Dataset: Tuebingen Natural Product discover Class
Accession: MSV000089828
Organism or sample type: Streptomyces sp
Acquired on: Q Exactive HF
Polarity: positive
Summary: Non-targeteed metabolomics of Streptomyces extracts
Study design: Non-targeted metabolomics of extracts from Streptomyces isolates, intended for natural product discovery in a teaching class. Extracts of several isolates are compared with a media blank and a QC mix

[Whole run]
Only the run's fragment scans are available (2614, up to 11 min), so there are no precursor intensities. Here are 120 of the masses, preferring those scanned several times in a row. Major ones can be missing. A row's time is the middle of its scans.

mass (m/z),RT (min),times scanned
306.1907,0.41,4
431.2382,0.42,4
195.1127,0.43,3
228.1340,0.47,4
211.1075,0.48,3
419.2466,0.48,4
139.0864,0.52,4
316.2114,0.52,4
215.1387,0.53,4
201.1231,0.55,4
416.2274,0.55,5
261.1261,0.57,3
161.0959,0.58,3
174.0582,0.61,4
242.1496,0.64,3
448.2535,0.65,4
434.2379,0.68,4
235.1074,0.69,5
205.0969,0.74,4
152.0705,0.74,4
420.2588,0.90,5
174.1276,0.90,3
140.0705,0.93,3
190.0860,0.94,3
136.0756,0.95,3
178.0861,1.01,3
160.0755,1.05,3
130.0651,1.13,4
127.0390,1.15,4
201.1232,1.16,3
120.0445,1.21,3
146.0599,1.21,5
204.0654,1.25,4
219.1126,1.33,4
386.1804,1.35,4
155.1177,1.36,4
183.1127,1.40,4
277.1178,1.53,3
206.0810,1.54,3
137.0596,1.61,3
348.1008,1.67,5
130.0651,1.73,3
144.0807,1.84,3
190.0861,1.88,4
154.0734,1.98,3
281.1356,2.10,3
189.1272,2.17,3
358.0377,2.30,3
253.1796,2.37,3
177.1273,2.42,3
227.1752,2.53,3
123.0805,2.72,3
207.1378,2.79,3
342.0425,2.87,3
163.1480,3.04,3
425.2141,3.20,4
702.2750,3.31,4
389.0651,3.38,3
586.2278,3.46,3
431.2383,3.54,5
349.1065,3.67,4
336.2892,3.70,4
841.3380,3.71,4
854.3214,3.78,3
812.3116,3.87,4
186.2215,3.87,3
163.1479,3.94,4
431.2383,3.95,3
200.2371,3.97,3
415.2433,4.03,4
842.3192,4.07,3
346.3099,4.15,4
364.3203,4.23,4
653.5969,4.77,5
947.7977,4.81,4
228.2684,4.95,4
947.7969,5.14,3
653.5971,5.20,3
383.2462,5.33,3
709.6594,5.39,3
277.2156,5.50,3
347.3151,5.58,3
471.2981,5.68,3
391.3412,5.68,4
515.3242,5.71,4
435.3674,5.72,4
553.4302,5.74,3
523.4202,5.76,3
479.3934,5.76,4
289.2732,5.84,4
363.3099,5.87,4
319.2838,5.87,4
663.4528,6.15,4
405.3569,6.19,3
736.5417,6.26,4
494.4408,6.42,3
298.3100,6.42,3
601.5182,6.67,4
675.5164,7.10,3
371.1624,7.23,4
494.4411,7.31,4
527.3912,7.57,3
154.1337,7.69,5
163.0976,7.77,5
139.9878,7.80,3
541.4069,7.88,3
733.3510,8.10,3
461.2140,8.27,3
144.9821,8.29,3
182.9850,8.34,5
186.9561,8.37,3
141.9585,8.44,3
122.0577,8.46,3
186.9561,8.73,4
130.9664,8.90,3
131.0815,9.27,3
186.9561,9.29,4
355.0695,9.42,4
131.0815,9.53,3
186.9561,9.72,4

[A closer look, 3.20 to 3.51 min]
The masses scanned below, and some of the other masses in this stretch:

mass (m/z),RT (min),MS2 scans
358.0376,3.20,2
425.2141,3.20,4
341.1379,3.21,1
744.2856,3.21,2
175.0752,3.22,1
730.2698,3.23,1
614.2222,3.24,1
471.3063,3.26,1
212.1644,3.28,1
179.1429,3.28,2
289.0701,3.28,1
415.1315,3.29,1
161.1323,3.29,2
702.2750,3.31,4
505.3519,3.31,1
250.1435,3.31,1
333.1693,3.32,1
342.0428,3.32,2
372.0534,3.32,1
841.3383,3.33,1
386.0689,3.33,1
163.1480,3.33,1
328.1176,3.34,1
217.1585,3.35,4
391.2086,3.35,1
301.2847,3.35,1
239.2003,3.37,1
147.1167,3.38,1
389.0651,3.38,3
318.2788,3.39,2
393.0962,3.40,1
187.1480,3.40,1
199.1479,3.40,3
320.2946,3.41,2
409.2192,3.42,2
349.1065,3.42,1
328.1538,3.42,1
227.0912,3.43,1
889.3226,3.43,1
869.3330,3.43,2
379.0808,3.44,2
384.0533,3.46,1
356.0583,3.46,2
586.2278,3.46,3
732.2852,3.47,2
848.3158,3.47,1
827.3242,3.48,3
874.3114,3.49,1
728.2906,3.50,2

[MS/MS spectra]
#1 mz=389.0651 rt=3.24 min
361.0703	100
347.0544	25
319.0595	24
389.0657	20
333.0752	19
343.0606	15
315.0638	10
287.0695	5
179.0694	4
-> Likely formula C22H12O7 ([M+H]+, ion C22H13O7+).
Peaks:
319.0595: C19H11O5+ (C3H2O2 lost)
333.0752: C20H13O5+ (C2O2 lost)
343.0606: C21H11O5+ (CH2O2 lost)
347.0544: C20H11O6+ (C2H2O lost)
361.0703: C21H13O6+ (CO lost)
389.0657: C22H13O7+ (precursor)

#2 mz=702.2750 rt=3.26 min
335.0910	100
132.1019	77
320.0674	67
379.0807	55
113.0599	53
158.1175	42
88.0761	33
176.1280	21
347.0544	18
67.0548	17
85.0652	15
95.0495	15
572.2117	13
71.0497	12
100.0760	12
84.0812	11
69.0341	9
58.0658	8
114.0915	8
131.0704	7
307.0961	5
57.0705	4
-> Likely formula C35H43NO14 ([M+H]+, ion C35H44NO14+). Likely class: Anthracyclines.
Peaks:
57.0705: C4H9+
58.0658: C3H8N+
67.0548: C5H7+
69.0341: C4H5O+
71.0497: C4H7O+
84.0812: C5H10N+
85.0652: C5H9O+
88.0761: C4H10NO+
95.0495: C6H7O+
100.0760: C5H10NO+
113.0599: C6H9O2+
114.0915: C6H12NO+
131.0704: C6H11O3+
132.1019: C6H14NO2+
158.1175: C8H16NO2+
176.1280: C8H18NO3+
307.0961: C19H15O4+
320.0674: C19H12O5+•
335.0910: C20H15O5+
347.0544: C20H11O6+
379.0807: C21H15O7+
572.2117: C29H34NO11+

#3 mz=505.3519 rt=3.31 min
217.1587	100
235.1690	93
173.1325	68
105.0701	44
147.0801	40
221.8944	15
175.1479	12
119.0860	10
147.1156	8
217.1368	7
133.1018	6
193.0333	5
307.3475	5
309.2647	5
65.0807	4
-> Composition C30H49O6+; not identified further.
Peaks:
105.0701: C8H9+
119.0860: C9H11+
133.1018: C10H13+
147.0801: C10H11O+
173.1325: C13H17+
175.1479: C13H19+
217.1587: C15H21O+
235.1690: C15H23O2+

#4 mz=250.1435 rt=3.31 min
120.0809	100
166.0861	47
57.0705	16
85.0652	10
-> Composition C14H20NO3+; not identified further. Likely class: Carboxylic acids and derivatives.
Peaks:
57.0705: C4H9+
85.0652: C5H9O+
120.0809: C8H10N+
166.0861: C9H12NO2+ (C5H8O lost)

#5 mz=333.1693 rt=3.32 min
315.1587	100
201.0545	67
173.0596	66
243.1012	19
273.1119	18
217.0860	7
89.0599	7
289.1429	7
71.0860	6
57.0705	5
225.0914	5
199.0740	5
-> Composition C19H25O5+; not identified further.
Peaks:
57.0705: C4H9+
71.0860: C5H11+
173.0596: C11H9O2+
201.0545: C12H9O3+
217.0860: C13H13O3+
243.1012: C15H15O3+ (C4H10O2 lost)
273.1119: C16H17O4+ (C3H8O lost)
289.1429: C17H21O4+ (C2H4O lost)
315.1587: C19H23O4+ (H2O lost)

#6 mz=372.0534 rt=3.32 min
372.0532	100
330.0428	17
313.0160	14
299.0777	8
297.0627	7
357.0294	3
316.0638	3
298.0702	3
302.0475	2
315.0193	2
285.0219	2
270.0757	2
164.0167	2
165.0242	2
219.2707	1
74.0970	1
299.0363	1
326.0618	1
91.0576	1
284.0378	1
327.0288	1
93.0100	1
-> Likely formula C18H13NO6S ([M+H]+, ion C18H14NO6S+).
Peaks:
164.0167: C8H6NOS+
270.0757: C15H12NO4+
284.0378: C15H10NO3S+ (C3H4O3 lost)
285.0219: C15H9O4S+ (C3H5NO2 lost)
297.0627: C16H11NO5+•
302.0475: C15H12NO4S+ (C3H2O2 lost)
313.0160: C16H9O5S+ (C2H5NO lost)
316.0638: C16H14NO4S+ (C2O2 lost)
330.0428: C16H12NO5S+ (C2H2O lost)
372.0532: C18H14NO6S+ (precursor)

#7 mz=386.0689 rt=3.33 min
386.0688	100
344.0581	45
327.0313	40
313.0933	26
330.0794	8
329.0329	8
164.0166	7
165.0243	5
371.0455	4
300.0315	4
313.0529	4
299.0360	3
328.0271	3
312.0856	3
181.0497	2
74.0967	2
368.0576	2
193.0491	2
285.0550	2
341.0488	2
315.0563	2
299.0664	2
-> Likely iron adduct ion: FeC18H20NO5+.

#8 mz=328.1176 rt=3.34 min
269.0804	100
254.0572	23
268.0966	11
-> Composition C18H18NO5+; not identified further.
Peaks:
254.0572: C15H10O4+•
268.0966: C16H14NO3+ (C2H4O2 lost)
269.0804: C16H13O4+ (C2H5NO lost)

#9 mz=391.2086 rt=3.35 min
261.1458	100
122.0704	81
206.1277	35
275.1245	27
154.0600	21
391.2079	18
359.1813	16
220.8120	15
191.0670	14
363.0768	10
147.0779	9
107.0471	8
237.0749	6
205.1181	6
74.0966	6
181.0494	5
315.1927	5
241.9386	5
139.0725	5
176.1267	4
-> Composition C20H32NaO6+; not identified further. This ion alone may not settle the call.
Peaks:
107.0471: C5H8NaO+
139.0725: C6H12NaO2+
147.0779: C8H12NaO+
181.0494: C9H9O4+
261.1458: C14H22NaO3+
315.1927: C18H28NaO3+ (C2H4O3 lost)
391.2079: C20H32NaO6+ (precursor)

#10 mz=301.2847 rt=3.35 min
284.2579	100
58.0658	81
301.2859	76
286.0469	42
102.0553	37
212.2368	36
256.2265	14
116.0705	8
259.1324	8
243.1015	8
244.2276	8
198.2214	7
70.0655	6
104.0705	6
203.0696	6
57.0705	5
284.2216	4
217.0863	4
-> Composition C17H37N2O2+; not identified further.
Peaks:
57.0705: C4H9+
58.0658: C3H8N+
70.0655: C4H8N+
102.0553: C4H8NO2+
104.0705: C4H10NO2+
116.0705: C5H10NO2+
198.2214: C13H28N+
212.2368: C14H30N+ (C3H7NO2 lost)
244.2276: C14H30NO2+ (C3H7N lost)
256.2265: C15H30NO2+ (C2H7N lost)
284.2579: C17H34NO2+ (NH3 lost)
301.2859: C17H37N2O2+ (precursor)

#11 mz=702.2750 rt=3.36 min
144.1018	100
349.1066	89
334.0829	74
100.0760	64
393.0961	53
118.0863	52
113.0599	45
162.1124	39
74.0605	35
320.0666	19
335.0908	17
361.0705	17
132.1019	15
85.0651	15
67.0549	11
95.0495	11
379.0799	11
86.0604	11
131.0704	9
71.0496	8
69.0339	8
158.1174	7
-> [M+H]+ of C35H43NO14; a weak lead is CCC1(O)CC(OC2CC(NC)C(OC3CC(O)C(O)C(C)O3)C(C)O2)c2c(cc3c(c2O)C(=O)c2c(O)ccc(O)c2C3=O)C1C(=O)OC or something close to it.
Chance of each structure for C35H43NO14 [M+H]+:
CCC1(O)CC(OC2CC(NC)C(OC3CC(O)C(O)C(C)O3)C(C)O2)c2c(cc3c(c2O)C(=O)c2c(O)ccc(O)c2C3=O)C1C(=O)OC (0.29)
not listed (0.71)
Peaks:
67.0549: C5H7+
69.0339: C4H5O+
71.0496: C4H7O+
74.0605: C3H8NO+
85.0651: C5H9O+
86.0604: C4H8NO+
95.0495: C6H7O+
100.0760: C5H10NO+
113.0599: C6H9O2+
118.0863: C5H12NO2+
131.0704: C6H11O3+
132.1019: C6H14NO2+
144.1018: C7H14NO2+
158.1174: C8H16NO2+
162.1124: C7H16NO3+
335.0908: C20H15O5+
349.1066: C21H17O5+
361.0705: C21H13O6+

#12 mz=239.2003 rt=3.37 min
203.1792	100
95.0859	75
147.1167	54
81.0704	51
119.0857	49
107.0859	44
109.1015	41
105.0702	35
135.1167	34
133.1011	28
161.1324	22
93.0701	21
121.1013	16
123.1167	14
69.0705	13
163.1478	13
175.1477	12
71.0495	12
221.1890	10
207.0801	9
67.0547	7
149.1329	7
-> Likely formula C15H26O2 ([M+H]+, ion C15H27O2+). Likely class: Prenol lipids.
Peaks:
67.0547: C5H7+
69.0705: C5H9+
71.0495: C4H7O+
81.0704: C6H9+
93.0701: C7H9+
95.0859: C7H11+
105.0702: C8H9+
107.0859: C8H11+
109.1015: C8H13+
119.0857: C9H11+
121.1013: C9H13+
123.1167: C9H15+
135.1167: C10H15+
149.1329: C11H17+ (C4H10O2 lost)
161.1324: C12H17+
163.1478: C12H19+ (C3H8O2 lost)
175.1477: C13H19+
203.1792: C15H23+ (2 H2O lost)

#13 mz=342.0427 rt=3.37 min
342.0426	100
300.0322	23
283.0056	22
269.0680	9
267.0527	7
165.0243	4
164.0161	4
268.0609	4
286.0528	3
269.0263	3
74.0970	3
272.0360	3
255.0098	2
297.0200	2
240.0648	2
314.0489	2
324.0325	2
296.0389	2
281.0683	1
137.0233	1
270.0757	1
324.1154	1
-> Tentative composition C17H12NO5S+.
Peaks:
137.0233: C7H5O3+
164.0161: C8H6NOS+
165.0243: C8H7NOS+•
240.0648: C14H10NO3+
267.0527: C15H9NO4+•
268.0609: C15H10NO4+ (C2H2OS lost)
269.0263: C15H9O3S+ (C2H3NO2 lost)
269.0680: C15H11NO4+•
270.0757: C15H12NO4+ (C2OS lost)
286.0528: C15H12NO3S+ (C2O2 lost)
296.0389: C16H10NO3S+ (CH2O2 lost)
300.0322: C15H10NO4S+ (C2H2O lost)
314.0489: C16H12NO4S+ (CO lost)
324.0325: C17H10NO4S+ (H2O lost)
342.0426: C17H12NO5S+ (precursor)

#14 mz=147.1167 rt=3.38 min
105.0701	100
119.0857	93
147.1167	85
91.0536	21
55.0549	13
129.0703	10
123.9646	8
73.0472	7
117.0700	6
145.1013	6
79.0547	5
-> Composition C11H15+; not identified further.
Peaks:
55.0549: C4H7+ (C7H8 lost)
79.0547: C6H7+ (C5H8 lost)
91.0536: C7H7+ (C4H8 lost)
105.0701: C8H9+ (C3H6 lost)
117.0700: C9H9+ (C2H6 lost)
119.0857: C9H11+ (C2H4 lost)
147.1167: C11H15+ (precursor)

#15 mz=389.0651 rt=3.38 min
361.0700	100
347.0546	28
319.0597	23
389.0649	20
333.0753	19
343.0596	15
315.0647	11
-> Likely formula C22H12O7 ([M+H]+, ion C22H13O7+).
Peaks:
315.0647: C20H11O4+ (C2H2O3 lost)
319.0597: C19H11O5+ (C3H2O2 lost)
333.0753: C20H13O5+ (C2O2 lost)
343.0596: C21H11O5+ (CH2O2 lost)
347.0546: C20H11O6+ (C2H2O lost)
361.0700: C21H13O6+ (CO lost)
389.0649: C22H13O7+ (precursor)

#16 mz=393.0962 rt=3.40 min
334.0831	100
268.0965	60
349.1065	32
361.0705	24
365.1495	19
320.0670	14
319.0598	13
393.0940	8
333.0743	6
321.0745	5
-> Tentative composition C22H17O7+. May be an in-source fragment.
Peaks:
319.0598: C19H11O5+ (C3H6O2 lost)
334.0831: C20H14O5+•
349.1065: C21H17O5+ (CO2 lost)
361.0705: C21H13O6+ (CH4O lost)
393.0940: C22H17O7+ (precursor)

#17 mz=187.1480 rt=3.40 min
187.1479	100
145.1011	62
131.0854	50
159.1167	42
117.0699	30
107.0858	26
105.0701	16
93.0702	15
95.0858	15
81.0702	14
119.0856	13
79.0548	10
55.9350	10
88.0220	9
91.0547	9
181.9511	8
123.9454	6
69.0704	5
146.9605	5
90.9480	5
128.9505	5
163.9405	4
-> Composition C14H19+; not identified further.
Peaks:
69.0704: C5H9+
79.0548: C6H7+
81.0702: C6H9+
91.0547: C7H7+ (C7H12 lost)
93.0702: C7H9+ (C7H10 lost)
95.0858: C7H11+ (C7H8 lost)
105.0701: C8H9+ (C6H10 lost)
107.0858: C8H11+ (C6H8 lost)
117.0699: C9H9+ (C5H10 lost)
119.0856: C9H11+ (C5H8 lost)
131.0854: C10H11+ (C4H8 lost)
145.1011: C11H13+ (C3H6 lost)
159.1167: C12H15+ (C2H4 lost)
187.1479: C14H19+ (precursor)

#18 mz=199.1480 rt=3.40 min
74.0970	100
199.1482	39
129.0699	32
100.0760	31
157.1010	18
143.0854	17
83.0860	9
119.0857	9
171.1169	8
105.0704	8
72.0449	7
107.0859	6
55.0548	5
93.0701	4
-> Composition C15H19+; not identified further.

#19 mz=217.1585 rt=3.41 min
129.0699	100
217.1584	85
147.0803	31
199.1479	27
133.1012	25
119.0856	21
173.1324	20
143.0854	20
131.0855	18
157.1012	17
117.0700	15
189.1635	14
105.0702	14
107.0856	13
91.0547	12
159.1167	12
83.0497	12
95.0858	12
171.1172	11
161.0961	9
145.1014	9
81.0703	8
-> Composition C15H21O+; not identified further.
Peaks:
81.0703: C6H9+
83.0497: C5H7O+
91.0547: C7H7+
95.0858: C7H11+
105.0702: C8H9+
107.0856: C8H11+
117.0700: C9H9+
119.0856: C9H11+ (C6H10O lost)
129.0699: C10H9+ (C5H12O lost)
131.0855: C10H11+ (C5H10O lost)
133.1012: C10H13+ (C5H8O lost)
143.0854: C11H11+ (C4H10O lost)
145.1014: C11H13+ (C4H8O lost)
147.0803: C10H11O+ (C5H10 lost)
157.1012: C12H13+ (C3H8O lost)
159.1167: C12H15+ (C3H6O lost)
161.0961: C11H13O+ (C4H8 lost)
171.1172: C13H15+ (C2H6O lost)
173.1324: C13H17+ (C2H4O lost)
189.1635: C14H21+ (CO lost)
199.1479: C15H19+ (H2O lost)
217.1584: C15H21O+ (precursor)

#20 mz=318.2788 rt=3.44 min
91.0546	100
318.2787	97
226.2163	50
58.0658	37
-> Likely formula C21H36NO ([M]+, ion C21H36NO+). Likely class: Benzene and substituted derivatives.
Chance of each structure for C21H36NO [M]+:
CC(=O)CCCCCCCCCC[N+](C)(C)Cc1ccccc1 (in silico) (0.23)
not listed (0.77)
Peaks:
58.0658: C3H8N+
91.0546: C7H7+
226.2163: C14H28NO+ (C7H8 lost)
318.2787: C21H36NO+ (precursor)

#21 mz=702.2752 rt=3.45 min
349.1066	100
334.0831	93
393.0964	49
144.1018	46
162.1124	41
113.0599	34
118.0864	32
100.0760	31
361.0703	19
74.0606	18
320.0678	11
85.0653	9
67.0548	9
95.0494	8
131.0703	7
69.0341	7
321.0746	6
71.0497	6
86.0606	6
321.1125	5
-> [M+H]+ of C35H43NO14; a weak lead is CCC1(O)CC(OC2CC(NC)C(OC3CC(O)C(O)C(C)O3)C(C)O2)c2c(cc3c(c2O)C(=O)c2c(O)ccc(O)c2C3=O)C1C(=O)OC or something close to it.
Chance of each structure for C35H43NO14 [M+H]+:
CCC1(O)CC(OC2CC(NC)C(OC3CC(O)C(O)C(C)O3)C(C)O2)c2c(cc3c(c2O)C(=O)c2c(O)ccc(O)c2C3=O)C1C(=O)OC (0.29)
not listed (0.71)
Peaks:
67.0548: C5H7+
69.0341: C4H5O+
71.0497: C4H7O+
74.0606: C3H8NO+
85.0653: C5H9O+
86.0606: C4H8NO+
95.0494: C6H7O+
100.0760: C5H10NO+
113.0599: C6H9O2+
118.0864: C5H12NO2+
131.0703: C6H11O3+
144.1018: C7H14NO2+
162.1124: C7H16NO3+
320.0678: C19H12O5+•
321.1125: C20H17O4+
334.0831: C20H14O5+•
349.1066: C21H17O5+
361.0703: C21H13O6+
393.0964: C22H17O7+

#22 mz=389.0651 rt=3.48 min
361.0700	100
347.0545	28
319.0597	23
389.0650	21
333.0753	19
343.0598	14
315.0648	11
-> Likely formula C22H12O7 ([M+H]+, ion C22H13O7+).
Peaks:
315.0648: C20H11O4+ (C2H2O3 lost)
319.0597: C19H11O5+ (C3H2O2 lost)
333.0753: C20H13O5+ (C2O2 lost)
343.0598: C21H11O5+ (CH2O2 lost)
347.0545: C20H11O6+ (C2H2O lost)
361.0700: C21H13O6+ (CO lost)
389.0650: C22H13O7+ (precursor)

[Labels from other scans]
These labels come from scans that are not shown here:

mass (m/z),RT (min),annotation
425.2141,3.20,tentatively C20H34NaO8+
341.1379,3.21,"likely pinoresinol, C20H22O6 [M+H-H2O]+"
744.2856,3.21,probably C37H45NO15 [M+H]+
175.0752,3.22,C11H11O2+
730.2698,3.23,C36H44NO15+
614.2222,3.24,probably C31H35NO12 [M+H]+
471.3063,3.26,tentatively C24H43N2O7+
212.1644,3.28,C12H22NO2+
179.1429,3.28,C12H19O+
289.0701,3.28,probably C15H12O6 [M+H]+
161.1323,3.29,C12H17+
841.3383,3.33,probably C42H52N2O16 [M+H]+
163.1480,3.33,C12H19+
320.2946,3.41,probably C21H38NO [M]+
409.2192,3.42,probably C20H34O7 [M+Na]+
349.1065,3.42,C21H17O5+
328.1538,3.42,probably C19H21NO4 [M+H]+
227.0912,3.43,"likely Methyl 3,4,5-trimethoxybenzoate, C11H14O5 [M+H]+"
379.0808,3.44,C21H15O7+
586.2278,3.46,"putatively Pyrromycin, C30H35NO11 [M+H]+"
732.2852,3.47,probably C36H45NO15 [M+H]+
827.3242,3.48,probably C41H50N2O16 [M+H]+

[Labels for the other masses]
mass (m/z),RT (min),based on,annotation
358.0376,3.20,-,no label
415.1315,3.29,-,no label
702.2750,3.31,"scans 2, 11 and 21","tentatively CCC1(O)CC(OC2CC(NC)C(OC3CC(O)C(O)C(C)O3)C(C)O2)c2c(cc3c(c2O)C(=O)c2c(O)ccc(O)c2C3=O)C1C(=O)OC or an isomer, C35H43NO14 [M+H]+"
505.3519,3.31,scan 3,C30H49O6+
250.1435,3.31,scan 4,C14H20NO3+
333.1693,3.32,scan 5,C19H25O5+
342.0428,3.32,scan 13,tentatively C17H12NO5S+
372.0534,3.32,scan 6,probably C18H13NO6S [M+H]+
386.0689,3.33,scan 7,probably an iron adduct ion
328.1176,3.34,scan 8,C18H18NO5+
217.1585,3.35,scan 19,C15H21O+
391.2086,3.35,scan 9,probably C20H32NaO6+
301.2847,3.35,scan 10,C17H37N2O2+
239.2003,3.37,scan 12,probably C15H26O2 [M+H]+
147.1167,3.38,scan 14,C11H15+
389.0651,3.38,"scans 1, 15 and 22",probably C22H12O7 [M+H]+
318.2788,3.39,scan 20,probably C21H36NO [M]+
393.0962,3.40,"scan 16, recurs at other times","tentatively C22H17O7+ (perhaps background, or a peak's tail)"
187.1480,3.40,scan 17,C14H19+
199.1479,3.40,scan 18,probably C15H19+
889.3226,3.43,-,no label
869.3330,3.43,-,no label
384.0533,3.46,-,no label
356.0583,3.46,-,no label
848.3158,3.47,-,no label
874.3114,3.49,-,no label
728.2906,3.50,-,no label